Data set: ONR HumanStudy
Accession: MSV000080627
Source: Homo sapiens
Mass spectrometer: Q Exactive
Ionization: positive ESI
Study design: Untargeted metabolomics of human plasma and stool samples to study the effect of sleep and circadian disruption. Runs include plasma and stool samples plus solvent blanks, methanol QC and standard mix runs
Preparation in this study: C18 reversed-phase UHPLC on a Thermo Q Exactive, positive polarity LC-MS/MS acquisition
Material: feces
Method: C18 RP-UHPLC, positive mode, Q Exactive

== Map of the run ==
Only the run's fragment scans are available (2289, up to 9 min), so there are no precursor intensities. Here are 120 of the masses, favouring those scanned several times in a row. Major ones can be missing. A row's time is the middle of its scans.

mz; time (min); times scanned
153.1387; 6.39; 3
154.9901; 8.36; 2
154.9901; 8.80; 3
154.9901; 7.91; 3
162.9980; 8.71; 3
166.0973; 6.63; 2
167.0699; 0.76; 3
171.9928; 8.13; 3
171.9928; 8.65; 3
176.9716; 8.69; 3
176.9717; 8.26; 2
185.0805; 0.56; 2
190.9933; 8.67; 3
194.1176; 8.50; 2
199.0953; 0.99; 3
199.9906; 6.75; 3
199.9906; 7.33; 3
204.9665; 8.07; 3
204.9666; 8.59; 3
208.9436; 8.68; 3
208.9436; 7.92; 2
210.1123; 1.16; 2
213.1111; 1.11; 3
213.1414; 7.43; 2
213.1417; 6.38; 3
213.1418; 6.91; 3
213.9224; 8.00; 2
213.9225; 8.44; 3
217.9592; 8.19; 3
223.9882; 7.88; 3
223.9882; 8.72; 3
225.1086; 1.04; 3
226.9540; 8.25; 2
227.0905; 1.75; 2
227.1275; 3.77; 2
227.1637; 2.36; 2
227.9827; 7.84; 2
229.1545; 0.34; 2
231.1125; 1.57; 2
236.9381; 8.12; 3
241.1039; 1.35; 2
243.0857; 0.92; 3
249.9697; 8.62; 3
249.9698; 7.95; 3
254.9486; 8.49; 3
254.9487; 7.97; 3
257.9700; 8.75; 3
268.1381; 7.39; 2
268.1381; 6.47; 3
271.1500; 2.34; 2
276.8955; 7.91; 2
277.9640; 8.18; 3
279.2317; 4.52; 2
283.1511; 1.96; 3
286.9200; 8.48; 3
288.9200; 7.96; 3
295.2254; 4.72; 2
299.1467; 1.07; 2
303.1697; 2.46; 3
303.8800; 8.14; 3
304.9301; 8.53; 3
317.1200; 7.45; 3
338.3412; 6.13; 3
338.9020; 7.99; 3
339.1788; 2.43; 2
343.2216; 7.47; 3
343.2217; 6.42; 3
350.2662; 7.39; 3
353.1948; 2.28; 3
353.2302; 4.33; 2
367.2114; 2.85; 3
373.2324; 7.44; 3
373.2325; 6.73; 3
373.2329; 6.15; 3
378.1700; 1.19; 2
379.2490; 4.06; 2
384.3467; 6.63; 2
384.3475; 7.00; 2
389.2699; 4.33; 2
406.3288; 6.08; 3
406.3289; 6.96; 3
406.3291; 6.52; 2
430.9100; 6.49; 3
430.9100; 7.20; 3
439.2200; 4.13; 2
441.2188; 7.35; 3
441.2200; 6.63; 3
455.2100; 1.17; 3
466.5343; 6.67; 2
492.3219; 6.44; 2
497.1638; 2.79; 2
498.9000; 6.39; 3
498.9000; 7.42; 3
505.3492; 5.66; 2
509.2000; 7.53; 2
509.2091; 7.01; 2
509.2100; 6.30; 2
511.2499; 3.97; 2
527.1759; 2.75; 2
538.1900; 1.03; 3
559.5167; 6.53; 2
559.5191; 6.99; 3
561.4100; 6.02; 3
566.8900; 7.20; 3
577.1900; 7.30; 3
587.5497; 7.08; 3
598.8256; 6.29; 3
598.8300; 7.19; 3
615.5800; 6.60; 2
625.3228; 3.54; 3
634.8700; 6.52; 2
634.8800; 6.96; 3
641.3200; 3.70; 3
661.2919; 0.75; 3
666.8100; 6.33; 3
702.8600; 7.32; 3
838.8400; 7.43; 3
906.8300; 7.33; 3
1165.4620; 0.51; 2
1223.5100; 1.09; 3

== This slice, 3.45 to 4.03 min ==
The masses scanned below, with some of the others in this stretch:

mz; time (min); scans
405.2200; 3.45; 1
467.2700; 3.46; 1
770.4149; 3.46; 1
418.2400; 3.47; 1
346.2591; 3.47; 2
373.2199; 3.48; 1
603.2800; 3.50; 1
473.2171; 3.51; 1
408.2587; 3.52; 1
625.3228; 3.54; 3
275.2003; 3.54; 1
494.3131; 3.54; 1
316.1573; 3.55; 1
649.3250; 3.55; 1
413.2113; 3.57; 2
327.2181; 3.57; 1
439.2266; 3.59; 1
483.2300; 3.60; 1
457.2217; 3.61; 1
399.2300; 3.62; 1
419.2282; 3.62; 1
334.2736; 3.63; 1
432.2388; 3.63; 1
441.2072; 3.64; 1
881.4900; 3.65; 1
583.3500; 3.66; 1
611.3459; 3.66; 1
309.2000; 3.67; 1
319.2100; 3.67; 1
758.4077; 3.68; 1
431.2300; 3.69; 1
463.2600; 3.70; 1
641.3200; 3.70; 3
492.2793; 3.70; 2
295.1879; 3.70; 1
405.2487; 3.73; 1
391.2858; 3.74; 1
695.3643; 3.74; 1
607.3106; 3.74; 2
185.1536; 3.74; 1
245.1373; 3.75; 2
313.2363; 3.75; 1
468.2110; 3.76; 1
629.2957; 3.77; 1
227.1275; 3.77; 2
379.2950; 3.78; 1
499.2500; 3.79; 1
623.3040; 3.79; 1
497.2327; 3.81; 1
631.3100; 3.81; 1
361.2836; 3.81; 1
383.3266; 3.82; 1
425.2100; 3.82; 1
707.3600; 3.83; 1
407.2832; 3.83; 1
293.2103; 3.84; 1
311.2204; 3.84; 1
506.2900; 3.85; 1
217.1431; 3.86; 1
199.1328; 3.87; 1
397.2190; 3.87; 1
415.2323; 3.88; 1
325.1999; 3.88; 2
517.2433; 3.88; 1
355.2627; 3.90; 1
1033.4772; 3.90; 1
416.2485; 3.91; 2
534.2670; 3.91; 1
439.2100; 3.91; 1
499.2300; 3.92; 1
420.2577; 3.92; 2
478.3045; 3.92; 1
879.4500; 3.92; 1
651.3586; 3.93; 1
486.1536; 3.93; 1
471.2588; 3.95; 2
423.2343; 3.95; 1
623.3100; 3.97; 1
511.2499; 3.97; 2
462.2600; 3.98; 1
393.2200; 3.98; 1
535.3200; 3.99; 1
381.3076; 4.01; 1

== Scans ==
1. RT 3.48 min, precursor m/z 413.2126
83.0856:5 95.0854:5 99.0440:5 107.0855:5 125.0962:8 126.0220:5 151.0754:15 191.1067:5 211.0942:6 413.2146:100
Small ions: 107.0855 C8H11+, 95.0854 C7H11+, 83.0856 C6H11+. No confident formula. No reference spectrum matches.

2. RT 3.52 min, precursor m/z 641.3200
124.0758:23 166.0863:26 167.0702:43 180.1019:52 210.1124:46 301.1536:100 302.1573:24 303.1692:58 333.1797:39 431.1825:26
No confident formula. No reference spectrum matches.

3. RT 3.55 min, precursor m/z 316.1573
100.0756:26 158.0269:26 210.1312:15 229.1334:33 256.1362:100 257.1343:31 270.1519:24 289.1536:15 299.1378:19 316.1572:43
Best ion formula, uncertain: C15H26NO4S+. Estimated probability 0.59.
Peaks:
  316.1572: precursor
  270.1519: C14H24NO2S+
  256.1362: C13H22NO2S+
  210.1312: C12H20NS+
  158.0269: C6H8NO2S+
  100.0756: C5H10NO+

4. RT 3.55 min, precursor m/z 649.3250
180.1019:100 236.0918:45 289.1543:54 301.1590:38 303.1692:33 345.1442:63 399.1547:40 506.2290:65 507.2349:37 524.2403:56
No confident formula. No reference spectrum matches.

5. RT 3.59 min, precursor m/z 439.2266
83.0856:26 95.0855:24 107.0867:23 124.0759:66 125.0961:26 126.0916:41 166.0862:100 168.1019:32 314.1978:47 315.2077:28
Likely formula C22H31NO5S ([M+NH4]+, ion C22H35N2O5S+). Estimated probability 0.89.
Peaks:
  315.2077: C19H27N2O2+
  314.1978: C16H28NO5+
  168.1019: C9H14NO2+
  166.0862: C9H12NO2+
  126.0916: C7H12NO+
  124.0759: C7H10NO+
  95.0855: C7H11+
  83.0856: C6H11+
Structure candidates for C22H31NO5S [M+NH4]+, most likely first:
  Latrunculin, CC1=CC(=O)OC2CC(CCC(C)C=CC=CCC1)OC(O)(C1CSC(=O)N1)C2, p=47%
  not listed, p=53%

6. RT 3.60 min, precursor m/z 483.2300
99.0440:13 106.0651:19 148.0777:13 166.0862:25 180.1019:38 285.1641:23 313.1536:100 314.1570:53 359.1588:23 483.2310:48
Small ions: 106.0651 C7H8N+. No confident formula. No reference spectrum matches.

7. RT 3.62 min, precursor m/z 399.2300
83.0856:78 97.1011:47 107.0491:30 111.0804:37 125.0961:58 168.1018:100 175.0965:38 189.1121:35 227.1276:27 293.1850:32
Small ions: 97.1011 C7H13+, 83.0856 C6H11+. Ranked ion formulas (unconfirmed): C20H35N2O4S+ 0.15. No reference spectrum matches.

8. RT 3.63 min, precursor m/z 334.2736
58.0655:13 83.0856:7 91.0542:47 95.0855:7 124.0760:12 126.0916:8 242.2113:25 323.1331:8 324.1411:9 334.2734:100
Best ion formula, uncertain: C21H36NO2+. Estimated probability 0.83.
Peaks:
  334.2734: precursor
  242.2113: C14H28NO2+
  126.0916: C7H12NO+
  124.0760: C7H10NO+
  95.0855: C7H11+
  91.0542: C7H7+
  83.0856: C6H11+
  58.0655: C3H8N+

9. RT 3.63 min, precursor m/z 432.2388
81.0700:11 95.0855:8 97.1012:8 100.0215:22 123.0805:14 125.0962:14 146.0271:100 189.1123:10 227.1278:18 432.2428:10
Small ions: 97.1012 C7H13+, 95.0855 C7H11+, 81.0700 C6H9+. Ranked ion formulas (unconfirmed): C21H38NO6S+ 0.13; C19H39NNaO6S+ 0.13. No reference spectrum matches.

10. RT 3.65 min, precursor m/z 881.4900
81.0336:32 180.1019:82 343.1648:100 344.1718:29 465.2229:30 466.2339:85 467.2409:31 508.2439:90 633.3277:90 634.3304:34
No confident formula. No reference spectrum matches.

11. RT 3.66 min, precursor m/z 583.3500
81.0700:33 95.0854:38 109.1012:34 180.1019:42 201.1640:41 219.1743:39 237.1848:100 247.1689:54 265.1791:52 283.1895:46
Best ion formula, uncertain: C31H51O10+. Estimated probability 0.63.
Peaks:
  283.1895: C16H27O4+
  265.1791: C16H25O3+
  247.1689: C16H23O2+
  237.1848: C15H25O2+
  219.1743: C15H23O+
  201.1640: C15H21+
  109.1012: C8H13+
  95.0854: C7H11+
  81.0700: C6H9+

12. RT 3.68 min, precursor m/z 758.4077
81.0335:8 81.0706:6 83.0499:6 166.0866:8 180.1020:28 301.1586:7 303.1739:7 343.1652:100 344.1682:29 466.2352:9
Small ions: 83.0499 C5H7O+, 81.0706 C6H9+. No confident formula. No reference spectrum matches.

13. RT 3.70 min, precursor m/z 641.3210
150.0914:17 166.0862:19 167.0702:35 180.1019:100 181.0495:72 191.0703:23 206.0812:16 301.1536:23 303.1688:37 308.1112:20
No confident formula. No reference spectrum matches.

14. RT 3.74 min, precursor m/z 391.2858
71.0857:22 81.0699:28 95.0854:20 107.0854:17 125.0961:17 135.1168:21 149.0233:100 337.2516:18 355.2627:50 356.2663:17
Best ion formula, uncertain: C24H39O4+. Estimated probability 0.80. Likely class: Steroids and steroid derivatives.
Peaks:
  355.2627: C24H35O2+
  337.2516: C24H33O+
  149.0233: C8H5O3+
  135.1168: C10H15+
  107.0854: C8H11+
  95.0854: C7H11+
  81.0699: C6H9+
  71.0857: C5H11+

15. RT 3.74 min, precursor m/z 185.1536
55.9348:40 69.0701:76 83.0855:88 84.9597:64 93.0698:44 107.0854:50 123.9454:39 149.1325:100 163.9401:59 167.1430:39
[M+H]+ of C11H20O2; probably delta-Undecalactone, CCCCCCC1CCCC(=O)O1 or a near isomer. Estimated probability 0.75.
Peaks:
  167.1430: C11H19O+
  149.1325: C11H17+
  107.0854: C8H11+
  93.0698: C7H9+
  83.0855: C6H11+
  69.0701: C5H9+
Structure candidates, most likely first:
  delta-Undecalactone, CCCCCCC1CCCC(=O)O1 as [M+H]+, p=15%
  11-hydroxyundecanoic acid, O=C(O)CCCCCCCCCCO as [M+H-H2O]+, p=6%
  CCCCCCC1(C)CCC(=O)O1 as [M+H]+, p=4%
  not listed, p=75%

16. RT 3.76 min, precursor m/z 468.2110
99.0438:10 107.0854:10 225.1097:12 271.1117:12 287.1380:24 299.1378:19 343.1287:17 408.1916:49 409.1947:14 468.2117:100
Losses from the precursor: C2H4O2 to 408.1916. Small ions: 107.0854 C8H11+. No confident formula. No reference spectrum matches.

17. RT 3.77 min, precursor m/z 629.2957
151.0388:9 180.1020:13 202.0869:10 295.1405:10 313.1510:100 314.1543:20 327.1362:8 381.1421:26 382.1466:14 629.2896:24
Likely formula C33H42N4O7 ([M+Na]+, ion C33H42N4NaO7+). Estimated probability 0.79. Likely class: Tetrapyrroles and derivatives.
Peaks:
  629.2896: precursor
  202.0869: C12H12NO2+
  180.1020: C10H14NO2+
  151.0388: C8H7O3+

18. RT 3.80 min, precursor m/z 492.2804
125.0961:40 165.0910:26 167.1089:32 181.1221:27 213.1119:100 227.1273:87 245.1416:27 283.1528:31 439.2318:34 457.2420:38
Best ion formula, uncertain: C23H42NO10+. Estimated probability 0.88.
Peaks:
  457.2420: C23H37O9+
  439.2318: C23H35O8+
  283.1528: C15H23O5+
  245.1416: C15H19NO2+•
  227.1273: C12H19O4+
  213.1119: C11H17O4+
  181.1221: C11H17O2+
  165.0910: C10H13O2+

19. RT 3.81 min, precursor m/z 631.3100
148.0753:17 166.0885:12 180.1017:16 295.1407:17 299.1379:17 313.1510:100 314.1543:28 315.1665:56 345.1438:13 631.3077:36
Best ion formula, uncertain: C32H48NaO11+. This ion alone may not settle the call. Estimated probability 0.89.
Peaks:
  631.3077: precursor
  315.1665: C12H27O9+
  313.1510: C12H25O9+

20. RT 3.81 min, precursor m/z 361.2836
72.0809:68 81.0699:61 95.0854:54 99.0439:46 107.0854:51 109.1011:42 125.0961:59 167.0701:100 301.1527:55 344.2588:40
Losses from the precursor: NH3 to 344.2588. Small ions: 109.1011 C8H13+, 107.0854 C8H11+, 95.0854 C7H11+, 81.0699 C6H9+, 72.0809 C4H10N+. No confident formula. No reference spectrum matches.

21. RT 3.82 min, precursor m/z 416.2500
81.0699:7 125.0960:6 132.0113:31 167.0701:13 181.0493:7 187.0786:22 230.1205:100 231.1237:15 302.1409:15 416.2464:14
Small ions: 81.0699 C6H9+. No confident formula. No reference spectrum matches.

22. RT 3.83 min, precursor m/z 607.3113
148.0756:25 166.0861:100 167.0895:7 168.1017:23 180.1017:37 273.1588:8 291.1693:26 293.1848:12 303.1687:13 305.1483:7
Comes out with scan 17, and the two masses fit one molecule, C33H42N4O7, as [M+Na]+ there and [M+H]+ here. So this ion is probably C33H43N4O7+.
Peaks:
  305.1483: C16H21N2O4+
  303.1687: C17H23N2O3+
  293.1848: C16H25N2O3+
  291.1693: C16H23N2O3+
  273.1588: C16H21N2O2+
  180.1017: C10H14NO2+
  168.1017: C9H14NO2+
  166.0861: C9H12NO2+
  148.0756: C9H10NO+

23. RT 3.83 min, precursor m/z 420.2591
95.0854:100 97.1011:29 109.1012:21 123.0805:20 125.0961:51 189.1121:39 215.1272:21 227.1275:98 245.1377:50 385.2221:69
Best ion formula, uncertain: C20H38NO8+.
Peaks:
  385.2221: C20H33O7+
  245.1377: C12H21O5+
  227.1275: C12H19O4+
  215.1272: C11H19O4+
  189.1121: C9H17O4+
  109.1012: C8H13+
  97.1011: C7H13+
  95.0854: C7H11+

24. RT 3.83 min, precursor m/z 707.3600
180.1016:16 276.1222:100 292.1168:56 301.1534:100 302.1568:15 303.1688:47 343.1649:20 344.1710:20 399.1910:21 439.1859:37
No confident formula. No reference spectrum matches.

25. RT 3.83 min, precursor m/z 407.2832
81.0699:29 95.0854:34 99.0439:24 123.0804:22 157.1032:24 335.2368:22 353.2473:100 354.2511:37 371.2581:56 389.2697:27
Small ions: 95.0854 C7H11+, 81.0699 C6H9+. No confident formula. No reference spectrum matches.

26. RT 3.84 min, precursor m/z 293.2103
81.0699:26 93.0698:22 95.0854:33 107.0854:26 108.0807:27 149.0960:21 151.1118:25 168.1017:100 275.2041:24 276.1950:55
Composition C18H29O3+; not identified further. Estimated probability 0.99.
Peaks:
  151.1118: C10H15O+
  149.0960: C10H13O+
  107.0854: C8H11+
  95.0854: C7H11+
  93.0698: C7H9+
  81.0699: C6H9+

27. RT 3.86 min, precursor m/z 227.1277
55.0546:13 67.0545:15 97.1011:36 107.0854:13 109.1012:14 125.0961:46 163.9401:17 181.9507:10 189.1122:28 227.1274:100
Composition C12H19O4+; not identified further. May be an in-source fragment. Estimated probability 1.00.
Peaks:
  227.1274: precursor
  189.1122: C9H17O4+
  109.1012: C8H13+
  107.0854: C8H11+
  97.1011: C7H13+
  67.0545: C5H7+
  55.0546: C4H7+

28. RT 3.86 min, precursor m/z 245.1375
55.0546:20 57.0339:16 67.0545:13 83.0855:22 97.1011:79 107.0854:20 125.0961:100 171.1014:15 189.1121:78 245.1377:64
Composition C12H21O5+; not identified further. Estimated probability 1.00.
Peaks:
  245.1377: precursor
  189.1121: C9H17O4+
  171.1014: C9H15O3+
  107.0854: C8H11+
  97.1011: C7H13+
  83.0855: C6H11+
  67.0545: C5H7+
  57.0339: C3H5O+
  55.0546: C4H7+

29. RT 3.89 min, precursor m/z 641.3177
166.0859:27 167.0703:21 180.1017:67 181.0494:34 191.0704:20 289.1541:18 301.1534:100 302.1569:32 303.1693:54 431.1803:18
Best ion formula, uncertain: C33H45N4O9+. This ion alone may not settle the call. Estimated probability 0.81.
Peaks:
  431.1803: C22H27N2O7+
  303.1693: C17H23N2O3+
  301.1534: C17H21N2O3+
  289.1541: C16H21N2O3+
  191.0704: C11H11O3+
  181.0494: C9H9O4+
  180.1017: C10H14NO2+
  167.0703: C9H11O3+
  166.0859: C9H12NO2+

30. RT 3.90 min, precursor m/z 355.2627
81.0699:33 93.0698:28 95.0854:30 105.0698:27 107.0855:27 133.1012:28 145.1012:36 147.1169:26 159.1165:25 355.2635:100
Composition C24H35O2+; not identified further. Estimated probability 1.00.
Peaks:
  355.2635: precursor
  159.1165: C12H15+
  147.1169: C11H15+
  145.1012: C11H13+
  133.1012: C10H13+
  107.0855: C8H11+
  105.0698: C8H9+
  95.0854: C7H11+
  93.0698: C7H9+
  81.0699: C6H9+

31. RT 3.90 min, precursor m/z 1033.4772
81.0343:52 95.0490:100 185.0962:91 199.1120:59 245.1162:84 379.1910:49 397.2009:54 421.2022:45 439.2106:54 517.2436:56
Composition C56H73O18+; not identified further. Estimated probability 0.98.
Peaks:
  517.2436: C28H37O9+
  439.2106: C26H31O6+
  421.2022: C26H29O5+
  397.2009: C24H29O5+
  379.1910: C24H27O4+
  245.1162: C15H17O3+
  199.1120: C14H15O+
  185.0962: C13H13O+
  95.0490: C6H7O+
  81.0343: C5H5O+

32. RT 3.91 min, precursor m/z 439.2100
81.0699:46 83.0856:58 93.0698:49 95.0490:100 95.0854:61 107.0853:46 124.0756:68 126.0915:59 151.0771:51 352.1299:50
Small ions: 107.0853 C8H11+, 95.0854 C7H11+, 93.0698 C7H9+, 83.0856 C6H11+, 81.0699 C6H9+. No confident formula. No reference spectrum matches.

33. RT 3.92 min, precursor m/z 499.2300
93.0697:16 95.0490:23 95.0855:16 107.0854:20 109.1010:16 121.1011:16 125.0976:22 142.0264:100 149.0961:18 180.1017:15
Small ions: 121.1011 C9H13+, 109.1010 C8H13+, 107.0854 C8H11+, 95.0855 C7H11+, 93.0697 C7H9+. No confident formula. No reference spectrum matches.

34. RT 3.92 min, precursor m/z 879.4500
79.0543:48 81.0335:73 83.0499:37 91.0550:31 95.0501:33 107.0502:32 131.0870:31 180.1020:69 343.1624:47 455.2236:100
Small ions: 95.0501 C6H7O+, 91.0550 C7H7+, 83.0499 C5H7O+, 79.0543 C6H7+. Possible markers: 91.0550 (benzyl or tropylium). No confident formula. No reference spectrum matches.

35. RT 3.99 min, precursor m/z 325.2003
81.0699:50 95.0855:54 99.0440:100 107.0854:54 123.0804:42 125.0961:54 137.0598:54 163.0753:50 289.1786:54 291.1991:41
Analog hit: FA 18:3;O2 | [M+H-H2O]+ | delta +31.9898 | +O2. That gives C18H29O5+. The formula is firmer than the structure.
Peaks:
  163.0753: C10H11O2+
  137.0598: C8H9O2+
  107.0854: C8H11+
  99.0440: C5H7O2+
  95.0855: C7H11+
  81.0699: C6H9+

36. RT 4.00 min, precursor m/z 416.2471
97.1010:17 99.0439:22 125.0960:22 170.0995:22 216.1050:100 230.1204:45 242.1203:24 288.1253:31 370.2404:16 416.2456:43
Losses from the precursor: CH2O2 to 370.2404. Ranked ion formulas (unconfirmed): C21H38NO5S+ 0.73. The first would be C21H37NO5S as [M+H]+. Under C21H38NO5S+: assigned ions: 370.2404 C20H36NO3S+, 288.1253 C13H22NO4S+, 242.1203 C12H20NO2S+, 230.1204 C11H20NO2S+, 216.1050 C10H18NO2S+, 170.0995 C9H16NS+, 99.0439 C5H7O2+, 97.1010 C7H13+. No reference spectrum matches.

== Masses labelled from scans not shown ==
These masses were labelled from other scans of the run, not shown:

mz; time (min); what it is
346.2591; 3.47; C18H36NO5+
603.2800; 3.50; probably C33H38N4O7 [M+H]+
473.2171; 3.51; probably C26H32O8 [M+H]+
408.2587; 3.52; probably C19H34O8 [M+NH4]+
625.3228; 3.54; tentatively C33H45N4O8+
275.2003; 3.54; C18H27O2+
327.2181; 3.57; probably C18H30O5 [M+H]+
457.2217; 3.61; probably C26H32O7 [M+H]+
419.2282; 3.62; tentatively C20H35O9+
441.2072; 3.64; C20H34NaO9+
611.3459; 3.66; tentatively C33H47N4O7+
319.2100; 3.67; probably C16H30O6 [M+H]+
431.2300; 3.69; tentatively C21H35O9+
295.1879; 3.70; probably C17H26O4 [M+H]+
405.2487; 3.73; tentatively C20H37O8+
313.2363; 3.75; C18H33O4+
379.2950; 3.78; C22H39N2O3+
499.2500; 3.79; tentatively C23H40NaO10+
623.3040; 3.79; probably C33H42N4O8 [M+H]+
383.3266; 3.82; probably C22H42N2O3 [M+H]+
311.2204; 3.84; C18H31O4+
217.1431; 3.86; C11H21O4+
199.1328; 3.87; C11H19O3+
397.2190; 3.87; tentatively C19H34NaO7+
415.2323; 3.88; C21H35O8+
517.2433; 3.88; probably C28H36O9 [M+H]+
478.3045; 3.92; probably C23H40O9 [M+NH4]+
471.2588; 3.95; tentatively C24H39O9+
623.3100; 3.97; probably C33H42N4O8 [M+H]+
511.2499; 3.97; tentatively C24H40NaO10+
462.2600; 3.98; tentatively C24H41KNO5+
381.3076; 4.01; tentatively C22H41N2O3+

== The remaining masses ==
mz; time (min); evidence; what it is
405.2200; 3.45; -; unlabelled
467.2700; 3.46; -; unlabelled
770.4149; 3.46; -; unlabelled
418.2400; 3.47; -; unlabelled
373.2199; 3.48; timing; probably [M+H-H2O]+ of the molecule that gives 408.2587 (C19H34O8)
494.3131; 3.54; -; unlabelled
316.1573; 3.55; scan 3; tentatively C15H26NO4S+
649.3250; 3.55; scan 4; unlabelled
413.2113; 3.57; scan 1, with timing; probably [M+Na]+ of the molecule that gives 408.2587 (C19H34O8)
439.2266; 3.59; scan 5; probably C22H31NO5S [M+NH4]+
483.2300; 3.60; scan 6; unlabelled
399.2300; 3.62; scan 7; unlabelled
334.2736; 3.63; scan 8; tentatively C21H36NO2+
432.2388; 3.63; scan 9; unlabelled
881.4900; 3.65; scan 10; unlabelled
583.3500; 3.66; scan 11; tentatively C31H51O10+
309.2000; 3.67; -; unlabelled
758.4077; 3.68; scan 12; unlabelled
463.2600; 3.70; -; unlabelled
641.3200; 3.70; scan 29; tentatively C33H45N4O9+
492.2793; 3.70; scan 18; tentatively C23H42NO10+
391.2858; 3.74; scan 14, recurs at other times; tentatively C24H39O4+ (perhaps background, or a peak's tail)
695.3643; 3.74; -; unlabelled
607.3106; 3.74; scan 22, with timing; probably [M+H]+ of the molecule that gives 629.2957 (C33H42N4O7)
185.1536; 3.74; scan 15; likely delta-Undecalactone or an isomer, C11H20O2 [M+H]+
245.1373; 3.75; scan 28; C12H21O5+
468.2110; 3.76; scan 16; unlabelled
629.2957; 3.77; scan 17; probably C33H42N4O7 [M+Na]+
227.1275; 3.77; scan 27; C12H19O4+
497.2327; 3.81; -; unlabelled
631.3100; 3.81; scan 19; tentatively C32H48NaO11+
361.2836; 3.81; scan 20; unlabelled
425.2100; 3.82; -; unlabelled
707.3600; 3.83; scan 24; unlabelled
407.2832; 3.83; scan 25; unlabelled
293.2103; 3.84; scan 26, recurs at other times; C18H29O3+ (perhaps background, or a peak's tail)
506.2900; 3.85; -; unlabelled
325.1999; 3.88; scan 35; C18H29O5+
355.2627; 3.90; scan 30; C24H35O2+
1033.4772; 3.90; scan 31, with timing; probably [2M+H]+ of the molecule that gives 517.2433 (C28H36O9)
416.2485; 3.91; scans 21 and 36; unlabelled
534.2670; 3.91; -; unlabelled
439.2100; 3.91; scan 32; unlabelled
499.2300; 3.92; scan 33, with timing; probably [M+K]+ of the molecule that gives 478.3045 (C23H40O9)
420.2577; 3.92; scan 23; tentatively C20H38NO8+
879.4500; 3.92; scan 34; unlabelled
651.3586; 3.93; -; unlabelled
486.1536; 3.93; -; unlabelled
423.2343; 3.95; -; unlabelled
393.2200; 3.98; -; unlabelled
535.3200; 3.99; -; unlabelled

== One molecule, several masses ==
- At 3.52 min, 3 masses probably come from one molecule, C19H34O8: 408.2587 [M+NH4]+, 413.2113 [M+Na]+ and 373.2199 [M+H-H2O]+.
- At 3.77 min, 2 masses probably come from one molecule, C33H42N4O7: 629.2957 [M+Na]+ and 607.3106 [M+H]+.
- At 3.88 min, 2 masses probably come from one molecule, C28H36O9: 517.2433 [M+H]+ and 1033.4772 [2M+H]+.
- At 3.92 min, 2 masses probably come from one molecule, C23H40O9: 478.3045 [M+NH4]+ and 499.2300 [M+K]+.